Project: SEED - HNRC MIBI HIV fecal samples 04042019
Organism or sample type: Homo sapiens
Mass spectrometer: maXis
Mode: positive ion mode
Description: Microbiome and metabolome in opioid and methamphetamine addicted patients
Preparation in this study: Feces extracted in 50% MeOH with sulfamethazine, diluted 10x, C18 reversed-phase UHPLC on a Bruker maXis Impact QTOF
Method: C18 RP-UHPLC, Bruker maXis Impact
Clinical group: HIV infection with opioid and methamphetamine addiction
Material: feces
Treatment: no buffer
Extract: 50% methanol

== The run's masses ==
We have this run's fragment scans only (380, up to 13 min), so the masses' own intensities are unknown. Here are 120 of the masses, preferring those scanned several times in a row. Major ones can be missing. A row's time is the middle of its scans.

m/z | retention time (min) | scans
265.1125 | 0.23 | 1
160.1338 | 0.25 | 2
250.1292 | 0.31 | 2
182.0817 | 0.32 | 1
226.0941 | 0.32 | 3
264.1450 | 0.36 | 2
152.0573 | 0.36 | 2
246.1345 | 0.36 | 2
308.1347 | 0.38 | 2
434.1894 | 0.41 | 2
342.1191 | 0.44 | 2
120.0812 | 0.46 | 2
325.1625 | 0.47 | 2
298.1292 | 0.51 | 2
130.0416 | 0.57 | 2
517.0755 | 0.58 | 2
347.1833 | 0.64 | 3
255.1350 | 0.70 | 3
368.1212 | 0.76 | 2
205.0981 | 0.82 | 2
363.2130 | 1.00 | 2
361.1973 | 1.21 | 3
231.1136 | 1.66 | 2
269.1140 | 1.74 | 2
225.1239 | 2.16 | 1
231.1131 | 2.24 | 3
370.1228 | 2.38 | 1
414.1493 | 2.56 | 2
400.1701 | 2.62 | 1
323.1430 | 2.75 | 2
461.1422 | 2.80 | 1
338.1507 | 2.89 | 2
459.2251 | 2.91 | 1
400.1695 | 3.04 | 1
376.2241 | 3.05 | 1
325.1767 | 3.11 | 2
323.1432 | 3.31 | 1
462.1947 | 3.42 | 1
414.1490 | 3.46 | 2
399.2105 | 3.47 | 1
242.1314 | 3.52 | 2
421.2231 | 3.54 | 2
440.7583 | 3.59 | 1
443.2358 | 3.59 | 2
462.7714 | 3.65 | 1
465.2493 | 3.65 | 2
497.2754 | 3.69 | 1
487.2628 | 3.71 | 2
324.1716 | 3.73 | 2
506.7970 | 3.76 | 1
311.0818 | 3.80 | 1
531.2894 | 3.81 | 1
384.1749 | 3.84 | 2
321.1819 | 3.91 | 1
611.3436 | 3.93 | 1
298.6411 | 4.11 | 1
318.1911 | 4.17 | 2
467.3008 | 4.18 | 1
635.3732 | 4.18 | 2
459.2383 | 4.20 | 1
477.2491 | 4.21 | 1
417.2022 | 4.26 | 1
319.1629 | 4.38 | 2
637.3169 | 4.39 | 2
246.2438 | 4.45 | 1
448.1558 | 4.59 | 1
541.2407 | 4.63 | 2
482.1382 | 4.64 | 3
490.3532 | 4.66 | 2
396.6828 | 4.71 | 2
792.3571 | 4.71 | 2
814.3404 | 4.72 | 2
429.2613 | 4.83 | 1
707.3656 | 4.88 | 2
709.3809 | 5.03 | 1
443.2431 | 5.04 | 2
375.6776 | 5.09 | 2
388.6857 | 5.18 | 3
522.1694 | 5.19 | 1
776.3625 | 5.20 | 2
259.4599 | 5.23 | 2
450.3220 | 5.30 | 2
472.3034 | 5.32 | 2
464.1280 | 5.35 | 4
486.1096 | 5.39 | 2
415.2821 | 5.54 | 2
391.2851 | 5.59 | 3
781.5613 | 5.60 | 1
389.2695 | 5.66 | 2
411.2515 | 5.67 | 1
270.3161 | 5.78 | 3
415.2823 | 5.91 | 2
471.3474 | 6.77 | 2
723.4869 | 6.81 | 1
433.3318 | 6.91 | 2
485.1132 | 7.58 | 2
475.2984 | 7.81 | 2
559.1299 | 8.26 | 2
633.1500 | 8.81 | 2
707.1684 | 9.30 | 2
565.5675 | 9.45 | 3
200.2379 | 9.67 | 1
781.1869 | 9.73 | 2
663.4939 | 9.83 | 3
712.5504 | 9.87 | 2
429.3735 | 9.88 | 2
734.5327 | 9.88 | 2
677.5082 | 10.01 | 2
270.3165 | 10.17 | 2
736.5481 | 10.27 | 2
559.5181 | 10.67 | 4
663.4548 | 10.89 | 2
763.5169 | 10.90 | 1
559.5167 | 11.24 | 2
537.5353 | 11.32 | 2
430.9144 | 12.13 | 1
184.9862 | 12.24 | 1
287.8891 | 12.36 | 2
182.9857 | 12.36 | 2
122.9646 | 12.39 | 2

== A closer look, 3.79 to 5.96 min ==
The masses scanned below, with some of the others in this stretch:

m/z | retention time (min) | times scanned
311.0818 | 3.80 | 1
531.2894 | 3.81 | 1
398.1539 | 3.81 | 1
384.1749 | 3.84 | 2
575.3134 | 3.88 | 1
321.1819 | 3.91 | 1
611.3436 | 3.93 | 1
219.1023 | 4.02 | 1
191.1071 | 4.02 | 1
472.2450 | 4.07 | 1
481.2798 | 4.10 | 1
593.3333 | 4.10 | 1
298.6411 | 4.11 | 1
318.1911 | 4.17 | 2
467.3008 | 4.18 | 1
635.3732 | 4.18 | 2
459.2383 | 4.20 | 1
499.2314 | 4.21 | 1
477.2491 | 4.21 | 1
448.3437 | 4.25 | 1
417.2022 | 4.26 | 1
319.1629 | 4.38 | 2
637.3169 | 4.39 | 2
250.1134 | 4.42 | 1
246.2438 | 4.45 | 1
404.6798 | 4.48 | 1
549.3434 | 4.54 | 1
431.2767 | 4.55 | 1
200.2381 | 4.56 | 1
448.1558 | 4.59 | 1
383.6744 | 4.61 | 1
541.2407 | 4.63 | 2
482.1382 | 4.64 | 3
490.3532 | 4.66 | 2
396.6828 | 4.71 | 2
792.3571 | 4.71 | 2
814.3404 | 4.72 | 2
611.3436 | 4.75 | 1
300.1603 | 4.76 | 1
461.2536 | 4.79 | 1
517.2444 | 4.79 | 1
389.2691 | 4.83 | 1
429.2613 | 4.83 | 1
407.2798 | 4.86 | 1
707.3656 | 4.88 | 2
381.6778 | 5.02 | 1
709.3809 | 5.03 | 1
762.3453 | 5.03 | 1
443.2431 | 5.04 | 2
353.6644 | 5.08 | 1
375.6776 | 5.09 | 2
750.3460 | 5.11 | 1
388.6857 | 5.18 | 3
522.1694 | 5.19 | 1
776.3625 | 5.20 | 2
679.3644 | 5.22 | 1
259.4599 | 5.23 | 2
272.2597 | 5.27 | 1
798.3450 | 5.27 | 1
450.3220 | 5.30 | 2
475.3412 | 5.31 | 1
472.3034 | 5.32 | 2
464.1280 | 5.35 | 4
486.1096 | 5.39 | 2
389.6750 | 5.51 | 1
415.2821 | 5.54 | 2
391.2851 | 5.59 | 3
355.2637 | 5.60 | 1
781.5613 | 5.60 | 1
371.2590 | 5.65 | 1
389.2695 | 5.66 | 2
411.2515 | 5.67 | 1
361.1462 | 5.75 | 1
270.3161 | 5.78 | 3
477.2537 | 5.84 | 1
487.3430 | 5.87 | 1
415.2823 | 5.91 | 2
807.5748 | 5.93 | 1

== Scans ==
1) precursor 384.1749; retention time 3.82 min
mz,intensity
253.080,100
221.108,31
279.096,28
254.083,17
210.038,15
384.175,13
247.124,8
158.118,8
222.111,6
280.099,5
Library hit: Quetiapine; C21H25N3O2S; [M+H]+; OCCOCCN1CCN(C2=Nc3ccccc3Sc3ccccc32)CC1.
Annotated peaks:
  158.118 C8H16NO2+
  210.038 C13H8NS+ (*C1=Nc2ccccc2Sc2ccccc21)
  221.108 C15H13N2+
  247.124 C17H15N2+
  253.080 C15H13N2S+
  279.096 C17H15N2S+
  384.175 precursor

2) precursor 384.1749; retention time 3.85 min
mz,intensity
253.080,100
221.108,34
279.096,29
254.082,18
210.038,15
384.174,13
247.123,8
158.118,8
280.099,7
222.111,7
Level 2: Quetiapine | C21H25N3O2S | [M+H]+ | OCCOCCN1CCN(C2=Nc3ccccc3Sc3ccccc32)CC1 Stereochemistry is not determined.
Annotated peaks:
  158.118 C8H16NO2+
  210.038 C13H8NS+ (*C1=Nc2ccccc2Sc2ccccc21)
  221.108 C15H13N2+
  247.123 C17H15N2+
  253.080 C15H13N2S+
  279.096 C17H15N2S+
  384.174 precursor

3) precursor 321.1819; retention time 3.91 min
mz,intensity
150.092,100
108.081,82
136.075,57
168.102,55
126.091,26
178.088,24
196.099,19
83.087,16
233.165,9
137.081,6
Likely formula C17H24N2O4 ([M+H]+, ion C17H25N2O4+). Estimated probability 0.90.
Annotated peaks:
  108.081 C7H10N+
  126.091 C7H12NO+
  136.075 C8H10NO+
  150.092 C9H12NO+
  168.102 C9H14NO2+
  178.088 C10H12NO2+
  233.165 C14H21N2O+ (loss of C3H4O3)

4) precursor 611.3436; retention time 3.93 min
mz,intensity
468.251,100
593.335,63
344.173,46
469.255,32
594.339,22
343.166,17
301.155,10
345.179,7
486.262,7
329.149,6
Likely formula C33H46N4O7 ([M+H]+, ion C33H47N4O7+). Estimated probability 0.99.
Annotated peaks:
  301.155 C17H21N2O3+
  329.149 C18H21N2O4+
  343.166 C19H23N2O4+
  344.173 C16H26NO7+
  468.251 C26H34N3O5+
  486.262 C26H36N3O6+
  593.335 C33H45N4O6+ (loss of H2O)
Candidates for C33H46N4O7 [M+H]+, with the chance of each:
  CCC1C(C=C2NC(Cc3[nH]c(CC4NC(=O)C(C(C)O)=C4C)c(C)c3CCC(=O)O)=C(CCC(=O)O)C2C)NC(=O)C1C: 6%
  CC=C1C(O)NC(Cc2[nH]c(C=c3[nH]c(=C(O)C4NC(=O)C(C)C4CC)c(C)c3CCC(=O)O)c(CCC(=O)O)c2C)C1C: 6%
  none of these: 88%

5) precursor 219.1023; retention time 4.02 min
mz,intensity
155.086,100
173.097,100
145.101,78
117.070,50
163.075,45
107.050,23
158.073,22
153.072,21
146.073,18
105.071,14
Likely formula C13H14O3 ([M+H]+, ion C13H15O3+). Estimated probability 0.99.
Annotated peaks:
  105.071 C8H9+
  107.050 C7H7O+
  117.070 C9H9+
  145.101 C11H13+ (loss of C2H2O3)
  146.073 C10H10O+•
  155.086 C12H11+ (loss of CH2O2 + H2O)
  158.073 C11H10O+•
  163.075 C10H11O2+ (loss of C3H4O)
  173.097 C12H13O+ (loss of CH2O2)
Candidates for C13H14O3 [M+H]+, with the chance of each:
  2-(2-methyl-3-oxo-1,2-dihydroinden-5-yl)propanoic acid, CC1Cc2ccc(C(C)C(=O)O)cc2C1=O: 13%
  none of these: 87%

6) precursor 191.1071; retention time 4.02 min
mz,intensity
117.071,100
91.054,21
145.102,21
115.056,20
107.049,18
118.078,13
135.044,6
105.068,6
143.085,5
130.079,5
Composition C12H15O2+; not identified further. Estimated probability 1.00.
Annotated peaks:
  91.054 C7H7+
  107.049 C7H7O+ (loss of C5H8O)
  117.071 C9H9+ (loss of C3H6O2)
  118.078 C9H10+•
  135.044 C8H7O2+ (loss of C4H8)
  145.102 C11H13+ (loss of CH2O2)

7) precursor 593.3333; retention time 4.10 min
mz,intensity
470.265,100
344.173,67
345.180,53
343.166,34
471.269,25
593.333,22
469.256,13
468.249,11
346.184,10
Likely formula C33H44N4O6 ([M+H]+, ion C33H45N4O6+). Estimated probability 0.99.
Annotated peaks:
  343.166 C19H23N2O4+
  344.173 C19H24N2O4+•
  345.180 C19H25N2O4+
  468.249 C26H34N3O5+
  469.256 C26H35N3O5+•
  470.265 C26H36N3O5+
  593.333 precursor
Candidates for C33H44N4O6 [M+H]+, with the chance of each:
  Urobilinogen, CCC1=C(C)C(Cc2[nH]c(Cc3[nH]c(CC4NC(=O)C(C)=C4CC)c(C)c3CCC(=O)O)c(CCC(=O)O)c2C)NC1=O: 49%
  CCC1=C(C)C(Cc2[nH]c(Cc3[nH]c(CC4NC(=O)C(CC)=C4C)c(C)c3CCC(=O)O)c(CCC(=O)O)c2C)NC1=O: 3%
  CCC=C(C)C(Cc1[nH]c(C=C2N=C(CC3NC(=O)C(C)=C3CC)C(C)=C2CCC(=O)O)c(CCC(=O)O)c1C)NC=O: 3%
  none of these: 45%

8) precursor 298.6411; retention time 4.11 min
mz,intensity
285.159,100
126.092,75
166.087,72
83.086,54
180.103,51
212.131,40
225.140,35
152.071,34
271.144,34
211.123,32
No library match. Formula: undetermined. Small ions: 83.086 C6H11+.

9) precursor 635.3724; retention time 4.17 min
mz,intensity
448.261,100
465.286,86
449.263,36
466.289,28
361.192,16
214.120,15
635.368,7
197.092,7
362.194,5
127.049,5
[M+H]+ of C35H50N6O3S, probably CC(C)c1nc(CN(C)C(=O)NC(CCN2CCOCC2)C(=O)NC(CCC(N)Cc2ccccc2)Cc2ccccc2)cs1. Estimated probability 0.77.
Annotated peaks:
  214.120 C9H16N3O3+
  361.192 C23H25N2O2+
  448.261 C27H34N3O3+
Candidates for C35H50N6O3S [M+H]+, with the chance of each:
  CC(C)c1nc(CN(C)C(=O)NC(CCN2CCOCC2)C(=O)NC(CCC(N)Cc2ccccc2)Cc2ccccc2)cs1: 77%
  none of these: 23%

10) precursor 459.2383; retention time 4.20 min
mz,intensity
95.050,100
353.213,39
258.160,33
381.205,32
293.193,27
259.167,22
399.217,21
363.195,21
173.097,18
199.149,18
Composition C26H35O7+; not identified further. Estimated probability 0.94.
Annotated peaks:
  95.050 C6H7O+
  173.097 C12H13O+
  199.149 C15H19+
  353.213 C23H29O3+
  363.195 C24H27O3+
  399.217 C24H31O5+ (loss of C2H4O2)
Candidates for C26H34O7 [M+H]+, with the chance of each:
  Hellebrigenin 3-acetate, CC(=O)OC1CCC2(C=O)C3CCC4(C)C(c5ccc(=O)oc5)CCC4(O)C3CCC2(O)C1: 15%
  CC(=O)OC1CCC2(C=O)C3C(=O)C(O)C4(C)C(C5=COCC=C5)CCC4C3CCC2(O)C1 (in silico): 3%
  none of these: 82%

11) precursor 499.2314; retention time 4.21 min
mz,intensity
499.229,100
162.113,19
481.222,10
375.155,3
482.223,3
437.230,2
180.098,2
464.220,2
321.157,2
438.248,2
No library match. Formula: undetermined. Mass differences fit H2O to 481.222.

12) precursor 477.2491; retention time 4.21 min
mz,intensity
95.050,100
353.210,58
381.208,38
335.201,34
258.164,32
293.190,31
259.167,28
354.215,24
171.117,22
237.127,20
Best ion formula, uncertain: C26H37O8+. Estimated probability 0.58.
Annotated peaks:
  95.050 C6H7O+
  171.117 C13H15+
  237.127 C17H17O+
  293.190 C21H25O+
  335.201 C23H27O2+
  381.208 C24H29O4+
Candidates for C26H38O9 [M+H-H2O]+, with the chance of each:
  C=CC1(C)CC(=O)C2(O)C(C)(O1)C(OC(C)=O)C(OC(C)=O)C1C(C)(C)CCC(OC(C)=O)C12C: 15%
  none of these: 85%

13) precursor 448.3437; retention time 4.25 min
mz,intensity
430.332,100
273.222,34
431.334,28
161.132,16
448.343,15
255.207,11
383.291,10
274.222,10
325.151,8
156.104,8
Composition C27H46NO4+; not identified further. Estimated probability 1.00.
Annotated peaks:
  161.132 C12H17+
  273.222 C19H29O+
  430.332 C27H44NO3+ (loss of H2O)
  448.343 precursor

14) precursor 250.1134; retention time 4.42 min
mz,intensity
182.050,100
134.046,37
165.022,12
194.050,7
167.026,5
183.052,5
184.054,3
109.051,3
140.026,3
Likely formula C11H15N5S ([M+H]+, ion C11H16N5S+). Estimated probability 0.98.
Annotated peaks:
  134.046 C5H4N5+
  182.050 C6H8N5S+ (loss of C5H8)
  194.050 C7H8N5S+ (loss of C4H8)
Candidates for C11H15N5S [M+H]+, with the chance of each:
  N-(3-methylbut-2-enyl)-2-methylsulfanyl-7H-purin-6-amine, CSc1nc(NCC=C(C)C)c2[nH]cnc2n1: 34%
  none of these: 66%

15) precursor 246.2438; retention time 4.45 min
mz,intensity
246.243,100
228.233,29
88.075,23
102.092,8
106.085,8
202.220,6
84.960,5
Composition C14H32NO2+; not identified further. Estimated probability 1.00.
Annotated peaks:
  228.233 C14H30NO+ (loss of H2O)
  246.243 precursor

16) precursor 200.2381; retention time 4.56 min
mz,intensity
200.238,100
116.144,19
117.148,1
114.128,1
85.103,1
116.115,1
Composition C13H30N+; not identified further. Estimated probability 0.93.
Annotated peaks:
  114.128 C7H16N+ (loss of C6H14)
  116.144 C7H18N+ (loss of C6H12)
  200.238 precursor

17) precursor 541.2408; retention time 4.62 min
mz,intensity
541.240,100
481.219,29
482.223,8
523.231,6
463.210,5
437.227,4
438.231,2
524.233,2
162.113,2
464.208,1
Likely formula C28H38O9 ([M+Na]+, ion C28H38NaO9+). Estimated probability 0.98.
Annotated peaks:
  481.219 C26H34NaO7+ (loss of C2H4O2)
  523.231 C28H36NaO8+ (loss of H2O)
  541.240 precursor

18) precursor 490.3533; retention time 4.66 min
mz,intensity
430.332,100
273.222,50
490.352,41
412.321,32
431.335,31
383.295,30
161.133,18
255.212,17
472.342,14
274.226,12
Likely formula C29H47NO5 ([M+H]+, ion C29H48NO5+). Estimated probability 0.94.
Annotated peaks:
  161.133 C12H17+
  255.212 C19H27+
  273.222 C19H29O+
  383.295 C26H39O2+
  412.321 C27H42NO2+ (loss of C2H6O3)
  430.332 C27H44NO3+ (loss of C2H4O2)
  472.342 C29H46NO4+ (loss of H2O)
  490.352 precursor
Candidates for C29H47NO5 [M+H]+, with the chance of each:
  CC(=O)OC1CC(CO)CNC12OC1CC3C4CCC5CC(O)CCC5(C)C4CCC3(C)C1C2C (in silico): 15%
  CC(=O)OC1CCC2(C)C(CCC3C2CCC2(C)C3CC3OC4(NCC(CO)CC4O)C(C)C32)C1 (in silico): 3%
  none of these: 82%

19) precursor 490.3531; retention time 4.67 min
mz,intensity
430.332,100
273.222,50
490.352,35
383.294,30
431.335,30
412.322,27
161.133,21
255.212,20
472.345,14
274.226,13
Likely formula C29H47NO5 ([M+H]+, ion C29H48NO5+). Estimated probability 0.94. Class: Steroids and steroid derivatives.
Annotated peaks:
  161.133 C12H17+
  255.212 C19H27+
  273.222 C19H29O+
  383.294 C26H39O2+
  412.322 C27H42NO2+ (loss of C2H6O3)
  430.332 C27H44NO3+ (loss of C2H4O2)
  472.345 C29H46NO4+ (loss of H2O)
  490.352 precursor
Candidates for C29H47NO5 [M+H]+, with the chance of each:
  CC(=O)OC1CC(CO)CNC12OC1CC3C4CCC5CC(O)CCC5(C)C4CCC3(C)C1C2C (in silico): 15%
  CC(=O)OC1CCC2(C)C(CCC3C2CCC2(C)C3CC3OC4(NCC(CO)CC4O)C(C)C32)C1 (in silico): 3%
  none of these: 82%

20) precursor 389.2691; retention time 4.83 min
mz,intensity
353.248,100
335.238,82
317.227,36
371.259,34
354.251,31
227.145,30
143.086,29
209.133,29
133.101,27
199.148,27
Composition C24H37O4+; not identified further. Estimated probability 1.00.
Annotated peaks:
  133.101 C10H13+
  143.086 C11H11+
  199.148 C15H19+
  209.133 C16H17+
  227.145 C16H19O+
  317.227 C24H29+
  335.238 C24H31O+ (loss of 3 H2O)
  353.248 C24H33O2+ (loss of 2 H2O)
  371.259 C24H35O3+ (loss of H2O)

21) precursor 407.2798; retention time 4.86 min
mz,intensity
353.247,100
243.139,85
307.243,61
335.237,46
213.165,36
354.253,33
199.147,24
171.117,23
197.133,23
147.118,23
[M+H]+, C24H38O5, CC(CCC(=O)O)C1CCC2C3C(O)CC4CC(O)CCC4(C)C3CC(=O)C12C, 3-alpha-7-beta-12-keto [level 2] Regioisomers cannot be ruled out by MS2.
Annotated peaks:
  147.118 C11H15+
  171.117 C13H15+
  197.133 C15H17+
  213.165 C16H21+
  307.243 C23H31+
  335.237 C24H31O+
  353.247 C24H33O2+ (loss of 3 H2O)

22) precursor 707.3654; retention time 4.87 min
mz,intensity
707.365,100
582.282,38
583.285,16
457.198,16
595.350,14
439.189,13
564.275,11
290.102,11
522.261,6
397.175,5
Formula only (level 4): C37H45F3N8O3, [M+H]+.
Annotated peaks:
  582.282 C30H35F3N7O2+
  707.365 precursor

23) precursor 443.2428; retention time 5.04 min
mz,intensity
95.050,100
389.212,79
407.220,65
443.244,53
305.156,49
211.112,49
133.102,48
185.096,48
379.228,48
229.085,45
Composition C26H35O6+; not identified further. Estimated probability 1.00.
Annotated peaks:
  95.050 C6H7O+
  133.102 C10H13+
  185.096 C13H13O+
  211.112 C15H15O+
  229.085 C14H13O3+
  379.228 C25H31O3+ (loss of CH2O2 + H2O)
  389.212 C26H29O3+ (loss of 3 H2O)
  443.244 precursor

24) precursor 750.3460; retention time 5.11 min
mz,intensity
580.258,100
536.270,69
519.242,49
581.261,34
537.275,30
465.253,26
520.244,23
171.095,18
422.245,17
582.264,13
Likely formula C38H51N7O5S2 ([M+H]+, ion C38H52N7O5S2+). Estimated probability 0.97. Class: Carboxylic acids and derivatives.
Annotated peaks:
  171.095 C8H15N2S+
Candidates for C38H51N7O5S2 [M+H]+, with the chance of each:
  CC(C)c1nc(CN(C)C(=O)NC(CCNCCO)C(=O)NC(CCC(Cc2ccccc2)NC(=O)OCc2cncs2)Cc2ccccc2)cs1: 47%
  none of these: 53%

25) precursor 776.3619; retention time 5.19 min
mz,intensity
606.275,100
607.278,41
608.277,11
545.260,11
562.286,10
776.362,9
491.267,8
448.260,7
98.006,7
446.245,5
[M+H]+ of C40H53N7O5S2: Cobicistat, CC(C)c1nc(CN(C)C(=O)NC(CCN2CCOCC2)C(=O)NC(CCC(Cc2ccccc2)NC(=O)OCc2cncs2)Cc2ccccc2)cs1. Estimated probability 0.93.
Annotated peaks:
  98.006 C4H4NS+ (*Cc1cncs1)
  776.362 precursor
Candidates for C40H53N7O5S2 [M+H]+, with the chance of each:
  Cobicistat, CC(C)c1nc(CN(C)C(=O)NC(CCN2CCOCC2)C(=O)NC(CCC(Cc2ccccc2)NC(=O)OCc2cncs2)Cc2ccccc2)cs1: 93%
  none of these: 7%

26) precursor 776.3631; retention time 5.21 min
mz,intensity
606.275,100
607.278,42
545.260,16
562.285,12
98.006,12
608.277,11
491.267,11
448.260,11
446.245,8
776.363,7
[M+H]+ of C40H53N7O5S2: Cobicistat, CC(C)c1nc(CN(C)C(=O)NC(CCN2CCOCC2)C(=O)NC(CCC(Cc2ccccc2)NC(=O)OCc2cncs2)Cc2ccccc2)cs1. Estimated probability 0.93.
Annotated peaks:
  98.006 C4H4NS+ (*Cc1cncs1)
  776.363 precursor
Candidates for C40H53N7O5S2 [M+H]+, with the chance of each:
  Cobicistat, CC(C)c1nc(CN(C)C(=O)NC(CCN2CCOCC2)C(=O)NC(CCC(Cc2ccccc2)NC(=O)OCc2cncs2)Cc2ccccc2)cs1: 93%
  none of these: 7%

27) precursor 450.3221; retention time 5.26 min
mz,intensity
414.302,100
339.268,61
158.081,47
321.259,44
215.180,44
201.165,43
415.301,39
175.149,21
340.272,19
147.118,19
[M+H]+ of C26H43NO5. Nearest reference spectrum Glycoursodeoxycholic acid, CC(CCC(=O)NCC(=O)O)C1CCC2C3C(O)CC4CC(O)CCC4(C)C3CCC12C; the fit is partial, so an isomer is as likely. Ambiguous: glycodeoxycholic acid (CC(CCC(=O)NCC(=O)O)C1CCC2C3CCC4CC(O)CCC4(C)C3CC(O)C12C) fits too.
Annotated peaks:
  158.081 C7H12NO3+
  175.149 C13H19+
  201.165 C15H21+
  215.180 C16H23+
  321.259 C24H33+
  339.268 C24H35O+
  414.302 C26H40NO3+ (loss of 2 H2O)

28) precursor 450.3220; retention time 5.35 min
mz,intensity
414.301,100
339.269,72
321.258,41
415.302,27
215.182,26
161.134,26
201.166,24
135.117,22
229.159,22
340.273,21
Neutral formula C26H43NO5 ([M+H]+); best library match glycodeoxycholic acid, SMILES CC(CCC(=O)NCC(=O)O)C1CCC2C3CCC4CC(O)CCC4(C)C3CC(O)C12C. A positional isomer or stereoisomer could give the same spectrum.
Annotated peaks:
  135.117 C10H15+
  161.134 C12H17+
  229.159 C16H21O+
  321.258 C24H33+
  339.269 C24H35O+
  414.301 C26H40NO3+ (loss of 2 H2O)

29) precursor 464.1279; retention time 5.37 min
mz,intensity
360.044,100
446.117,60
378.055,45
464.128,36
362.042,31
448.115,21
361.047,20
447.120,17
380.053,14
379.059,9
[M+H]+ of C23H23ClFNO6; a weak lead is COc1cc2c(cc1C(O)c1cccc(Cl)c1F)c(=O)c(C(=O)O)cn2C(CO)C(C)C or something close to it. Estimated probability 0.50. Class: Quinolines and derivatives.
Annotated peaks:
  360.044 C18H12ClFNO4+
  362.042 C17H13ClNO6+
  378.055 C18H14ClFNO5+ (loss of C5H10O)
  446.117 C23H22ClFNO5+ (loss of H2O)
  464.128 precursor
Candidates for C23H23ClFNO6 [M+H]+, with the chance of each:
  COc1cc2c(cc1C(O)c1cccc(Cl)c1F)c(=O)c(C(=O)O)cn2C(CO)C(C)C: 30%
  COc1cc2c(cc1Cc1ccc(O)c(Cl)c1F)c(=O)c(C(=O)O)cn2C(CO)C(C)C: 22%
  COc1cc2c(cc1Cc1cccc(Cl)c1F)c(O)c(C(=O)O)c(=O)n2C(CO)C(C)C: 4%
  none of these: 44%

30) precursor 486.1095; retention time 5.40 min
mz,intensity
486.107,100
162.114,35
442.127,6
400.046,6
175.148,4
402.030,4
Appears at about the same time as scan 29, and together they fit one molecule, C23H23ClFNO6, as [M+H]+ there and [M+Na]+ here. Going by this scan only: Formula only (level 4): ion C20H18FN7O5P+; adduct uncertain.

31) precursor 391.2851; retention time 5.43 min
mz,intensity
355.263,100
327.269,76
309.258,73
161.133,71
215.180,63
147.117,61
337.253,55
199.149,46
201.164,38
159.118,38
12-Ketolithocholic acid, C24H38O4, [M+H]+, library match (level 2). SMILES CC(CCC(=O)O)C1CCC2C3CCC4CC(O)CCC4(C)C3CC(=O)C12C A positional isomer or stereoisomer could give the same spectrum.
Annotated peaks:
  147.117 C11H15+
  159.118 C12H15+
  161.133 C12H17+
  199.149 C15H19+
  201.164 C15H21+
  215.180 C16H23+
  309.258 C23H33+
  327.269 C23H35O+ (loss of CH2O2 + H2O)
  337.253 C24H33O+ (loss of 3 H2O)
  355.263 C24H35O2+ (loss of 2 H2O)

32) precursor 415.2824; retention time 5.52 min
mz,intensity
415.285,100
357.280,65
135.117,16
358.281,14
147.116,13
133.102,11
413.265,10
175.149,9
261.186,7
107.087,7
C24H40O4, [M+Na]+: ChenoDeoxyCholic acid or an isomer (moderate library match). C1(C(C)CCC(=O)O)CCC2C3C(O)CC4CC(O)CCC4(C)C3CCC12C Ambiguous: Isodeoxycholic acid (CC(CCC(=O)O)C1CCC2C3C(O)CC4CCCCC4(C)C3CC(O)C12C) fits too.
Annotated peaks:
  133.102 C10H13+
  135.117 C10H15+
  175.149 C13H19+
  261.186 C17H25O2+
  357.280 C24H37O2+
  415.285 precursor

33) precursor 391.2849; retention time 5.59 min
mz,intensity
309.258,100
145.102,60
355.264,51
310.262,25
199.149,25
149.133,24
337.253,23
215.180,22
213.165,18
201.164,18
Neutral formula C24H38O4 ([M+H]+); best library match 12-Ketolithocholic acid, SMILES CC(CCC(=O)O)C1CCC2C3CCC4CC(O)CCC4(C)C3CC(=O)C12C.
Annotated peaks:
  145.102 C11H13+
  149.133 C11H17+
  199.149 C15H19+
  201.164 C15H21+
  213.165 C16H21+
  215.180 C16H23+
  309.258 C23H33+
  337.253 C24H33O+ (loss of 3 H2O)
  355.264 C24H35O2+ (loss of 2 H2O)

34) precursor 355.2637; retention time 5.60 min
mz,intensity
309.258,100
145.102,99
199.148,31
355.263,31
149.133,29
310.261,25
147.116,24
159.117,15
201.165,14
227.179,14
Comes out with scan 31, and together they fit one molecule, C24H38O4, as [M+H]+ there and [M+H-2H2O]+ here. The ion is then C24H35O2+.
Annotated peaks:
  145.102 C11H13+
  149.133 C11H17+
  159.117 C12H15+
  199.148 C15H19+
  201.165 C15H21+
  227.179 C17H23+
  309.258 C23H33+ (loss of CH2O2)
  355.263 precursor

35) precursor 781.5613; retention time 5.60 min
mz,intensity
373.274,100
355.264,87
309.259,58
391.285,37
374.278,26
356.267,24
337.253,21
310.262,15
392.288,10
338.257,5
Elutes with scan 31, and the two masses fit one molecule, C24H38O4, as [M+H]+ there and [2M+H]+ here. So this ion is probably C48H77O8+.
Annotated peaks:
  309.259 C23H33+
  337.253 C24H33O+
  355.264 C24H35O2+
  373.274 C24H37O3+
  391.285 C24H39O4+

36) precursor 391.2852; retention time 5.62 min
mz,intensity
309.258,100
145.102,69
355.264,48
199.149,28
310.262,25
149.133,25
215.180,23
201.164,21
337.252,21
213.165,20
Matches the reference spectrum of 12-Ketolithocholic acid. Formula C24H38O4, ion [M+H]+, structure O=C(O)CCC(C)C1CCC2C3CCC4CC(O)CCC4(C)C3CC(=O)C12C. A positional isomer or stereoisomer could give the same spectrum.
Annotated peaks:
  145.102 C11H13+
  149.133 C11H17+
  199.149 C15H19+
  201.164 C15H21+
  213.165 C16H21+
  215.180 C16H23+
  309.258 C23H33+
  337.252 C24H33O+ (loss of 3 H2O)
  355.264 C24H35O2+ (loss of 2 H2O)

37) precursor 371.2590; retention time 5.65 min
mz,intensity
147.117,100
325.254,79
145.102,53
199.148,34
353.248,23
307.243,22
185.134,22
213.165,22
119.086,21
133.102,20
Composition C24H35O3+; not identified further. Estimated probability 1.00. Class: Steroids and steroid derivatives.
Annotated peaks:
  119.086 C9H11+
  133.102 C10H13+
  145.102 C11H13+
  147.117 C11H15+
  185.134 C14H17+
  199.148 C15H19+
  213.165 C16H21+
  307.243 C23H31+ (loss of CH2O2 + H2O)
  325.254 C23H33O+ (loss of CH2O2)
  353.248 C24H33O2+ (loss of H2O)

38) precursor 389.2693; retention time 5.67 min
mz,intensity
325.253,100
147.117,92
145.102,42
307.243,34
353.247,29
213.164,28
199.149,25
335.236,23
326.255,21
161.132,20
Composition C24H37O4+; not identified further. Estimated probability 1.00.
Annotated peaks:
  145.102 C11H13+
  147.117 C11H15+
  199.149 C15H19+
  213.164 C16H21+
  307.243 C23H31+
  325.253 C23H33O+ (loss of CH2O2 + H2O)
  335.236 C24H31O+ (loss of 3 H2O)
  353.247 C24H33O2+ (loss of 2 H2O)

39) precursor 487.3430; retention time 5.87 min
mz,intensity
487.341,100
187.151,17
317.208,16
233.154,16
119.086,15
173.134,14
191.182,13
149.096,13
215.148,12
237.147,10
Composition C30H47O5+; not identified further.

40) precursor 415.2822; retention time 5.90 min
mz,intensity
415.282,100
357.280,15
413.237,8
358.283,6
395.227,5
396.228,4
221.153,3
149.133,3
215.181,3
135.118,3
[M+Na]+ of C24H40O4: ChenoDeoxyCholic acid, CC(CCC(=O)O)C1CCC2C3C(O)CC4CC(O)CCC4(C)C3CCC12C, or an isomer much like it. Estimated probability 0.94. Class: Steroids and steroid derivatives.
Annotated peaks:
  135.118 C10H15+
  149.133 C11H17+
  215.181 C16H23+
  415.282 precursor

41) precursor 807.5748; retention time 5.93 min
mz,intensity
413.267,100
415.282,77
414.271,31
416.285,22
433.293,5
Elutes with scan 40, and the two masses fit one molecule, C24H40O4, as [M+Na]+ there and [2M+Na]+ here. That would make the ion C48H80NaO8+.
Annotated peaks:
  413.267 C24H38NaO4+
  415.282 C24H40NaO4+

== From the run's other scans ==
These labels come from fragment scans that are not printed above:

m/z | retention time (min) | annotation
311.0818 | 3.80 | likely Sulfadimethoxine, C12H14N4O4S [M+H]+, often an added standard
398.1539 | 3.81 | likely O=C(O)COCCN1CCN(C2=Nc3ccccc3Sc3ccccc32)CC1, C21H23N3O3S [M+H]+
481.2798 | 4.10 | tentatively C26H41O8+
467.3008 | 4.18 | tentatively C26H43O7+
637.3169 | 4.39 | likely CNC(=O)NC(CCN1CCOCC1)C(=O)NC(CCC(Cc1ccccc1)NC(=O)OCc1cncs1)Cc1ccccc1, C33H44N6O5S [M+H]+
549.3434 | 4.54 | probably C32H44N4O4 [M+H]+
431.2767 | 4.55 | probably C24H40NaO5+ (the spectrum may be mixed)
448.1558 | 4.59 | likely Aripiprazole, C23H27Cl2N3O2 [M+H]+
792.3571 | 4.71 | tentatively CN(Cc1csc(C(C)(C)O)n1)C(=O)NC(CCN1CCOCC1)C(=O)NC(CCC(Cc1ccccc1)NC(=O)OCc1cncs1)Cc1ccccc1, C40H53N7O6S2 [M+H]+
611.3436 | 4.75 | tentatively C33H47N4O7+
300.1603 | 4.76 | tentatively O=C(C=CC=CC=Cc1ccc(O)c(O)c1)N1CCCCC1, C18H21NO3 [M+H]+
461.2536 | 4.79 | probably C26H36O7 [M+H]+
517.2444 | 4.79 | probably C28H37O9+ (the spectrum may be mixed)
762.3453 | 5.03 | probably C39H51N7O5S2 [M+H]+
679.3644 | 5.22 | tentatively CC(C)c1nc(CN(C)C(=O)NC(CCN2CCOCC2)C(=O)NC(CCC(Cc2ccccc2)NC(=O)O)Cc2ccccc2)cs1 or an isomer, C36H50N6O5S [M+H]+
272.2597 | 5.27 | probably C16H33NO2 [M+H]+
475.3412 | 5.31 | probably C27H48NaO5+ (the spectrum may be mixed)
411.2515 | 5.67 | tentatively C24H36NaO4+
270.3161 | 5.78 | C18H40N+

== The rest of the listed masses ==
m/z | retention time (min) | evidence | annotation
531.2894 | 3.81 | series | likely an ethoxylated polymer, in a series 44.026 Da apart in neutral mass
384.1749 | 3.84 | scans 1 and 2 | putatively Quetiapine, C21H25N3O2S [M+H]+
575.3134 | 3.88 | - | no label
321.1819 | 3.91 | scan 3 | probably C17H24N2O4 [M+H]+
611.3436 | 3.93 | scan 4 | probably C33H46N4O7 [M+H]+
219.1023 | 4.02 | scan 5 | probably C13H14O3 [M+H]+
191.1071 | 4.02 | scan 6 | C12H15O2+
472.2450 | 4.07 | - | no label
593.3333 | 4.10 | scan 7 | probably C33H44N4O6 [M+H]+
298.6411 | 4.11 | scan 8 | no label
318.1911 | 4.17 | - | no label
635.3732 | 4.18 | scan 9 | likely CC(C)c1nc(CN(C)C(=O)NC(CCN2CCOCC2)C(=O)NC(CCC(N)Cc2ccccc2)Cc2ccccc2)cs1, C35H50N6O3S [M+H]+
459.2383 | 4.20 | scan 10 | C26H35O7+
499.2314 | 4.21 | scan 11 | no label
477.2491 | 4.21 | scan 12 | tentatively C26H37O8+
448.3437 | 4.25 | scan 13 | C27H46NO4+
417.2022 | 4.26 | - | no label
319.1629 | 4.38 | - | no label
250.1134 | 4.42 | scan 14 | probably C11H15N5S [M+H]+
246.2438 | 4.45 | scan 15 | C14H32NO2+
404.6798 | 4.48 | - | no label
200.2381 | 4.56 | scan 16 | C13H30N+
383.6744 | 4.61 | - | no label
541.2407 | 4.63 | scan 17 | probably C28H38O9 [M+Na]+
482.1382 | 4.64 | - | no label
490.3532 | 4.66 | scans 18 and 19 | probably C29H47NO5 [M+H]+
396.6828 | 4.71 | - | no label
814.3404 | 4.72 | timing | probably [M+Na]+ of the molecule that gives 792.3571 (C40H53N7O6S2)
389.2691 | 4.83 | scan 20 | C24H37O4+
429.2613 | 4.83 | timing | probably [M+Na]+ of the molecule that gives 407.2798 (putatively 3-alpha-7-beta-12-keto)
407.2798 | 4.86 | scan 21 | putatively 3-alpha-7-beta-12-keto, C24H38O5 [M+H]+
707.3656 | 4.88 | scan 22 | probably C37H45F3N8O3 [M+H]+
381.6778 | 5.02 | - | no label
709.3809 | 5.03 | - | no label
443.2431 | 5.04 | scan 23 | C26H35O6+
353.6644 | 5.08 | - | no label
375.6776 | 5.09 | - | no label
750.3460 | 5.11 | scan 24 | probably C38H51N7O5S2 [M+H]+
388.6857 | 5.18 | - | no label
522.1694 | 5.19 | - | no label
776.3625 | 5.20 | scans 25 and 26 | Cobicistat, C40H53N7O5S2 [M+H]+
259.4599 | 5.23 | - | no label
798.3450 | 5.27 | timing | probably [M+Na]+ of the molecule that gives 776.3625 (Cobicistat)
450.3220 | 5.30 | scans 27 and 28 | putatively glycodeoxycholic acid, C26H43NO5 [M+H]+
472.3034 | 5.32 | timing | probably [M+Na]+ of the molecule that gives 450.3220 (putatively glycodeoxycholic acid)
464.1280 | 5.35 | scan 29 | tentatively COc1cc2c(cc1C(O)c1cccc(Cl)c1F)c(=O)c(C(=O)O)cn2C(CO)C(C)C or an isomer, C23H23ClFNO6 [M+H]+
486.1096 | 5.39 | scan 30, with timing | C20H18FN7O5P+, though it may just be [M+Na]+ of the molecule that gives 464.1280 (C23H23ClFNO6)
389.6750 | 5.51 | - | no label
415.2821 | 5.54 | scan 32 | tentatively ChenoDeoxyCholic acid or an isomer, C24H40O4 [M+Na]+
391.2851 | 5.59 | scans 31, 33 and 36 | putatively 12-Ketolithocholic acid, C24H38O4 [M+H]+
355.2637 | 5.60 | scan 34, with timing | probably [M+H-2H2O]+ of the molecule that gives 391.2851 (putatively 12-Ketolithocholic acid)
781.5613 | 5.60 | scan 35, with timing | probably [2M+H]+ of the molecule that gives 391.2851 (putatively 12-Ketolithocholic acid)
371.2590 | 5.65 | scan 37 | C24H35O3+
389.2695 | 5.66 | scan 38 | C24H37O4+
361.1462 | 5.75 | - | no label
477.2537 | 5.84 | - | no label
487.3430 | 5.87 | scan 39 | probably C30H47O5+
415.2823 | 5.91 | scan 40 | ChenoDeoxyCholic acid or an isomer, C24H40O4 [M+Na]+
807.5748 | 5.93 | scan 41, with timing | probably [2M+Na]+ of the molecule that gives 415.2823 (ChenoDeoxyCholic acid or an isomer)

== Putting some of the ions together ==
- At 4.71 min, 2 masses probably come from one molecule, tentatively CN(Cc1csc(C(C)(C)O)n1)C(=O)NC(CCN1CCOCC1)C(=O)NC(CCC(Cc1ccccc1)NC(=O)OCc1cncs1)Cc1ccccc1 (C40H53N7O6S2): 792.3571 [M+H]+ and 814.3404 [M+Na]+.
- At 4.86 min, 2 masses probably come from one molecule, putatively 3-alpha-7-beta-12-keto (C24H38O5): 407.2798 [M+H]+ and 429.2613 [M+Na]+.
- At 5.20 min, 2 masses probably come from one molecule, Cobicistat (C40H53N7O5S2): 776.3625 [M+H]+ and 798.3450 [M+Na]+.
- At 5.30 min, 2 masses probably come from one molecule, putatively glycodeoxycholic acid (C26H43NO5): 450.3220 [M+H]+ and 472.3034 [M+Na]+.
- At 5.59 min, 3 masses probably come from one molecule, putatively 12-Ketolithocholic acid (C24H38O4): 391.2851 [M+H]+, 355.2637 [M+H-2H2O]+ and 781.5613 [2M+H]+.
- At 5.91 min, 2 masses probably come from one molecule, ChenoDeoxyCholic acid or an isomer (C24H40O4): 415.2823 [M+Na]+ and 807.5748 [2M+Na]+.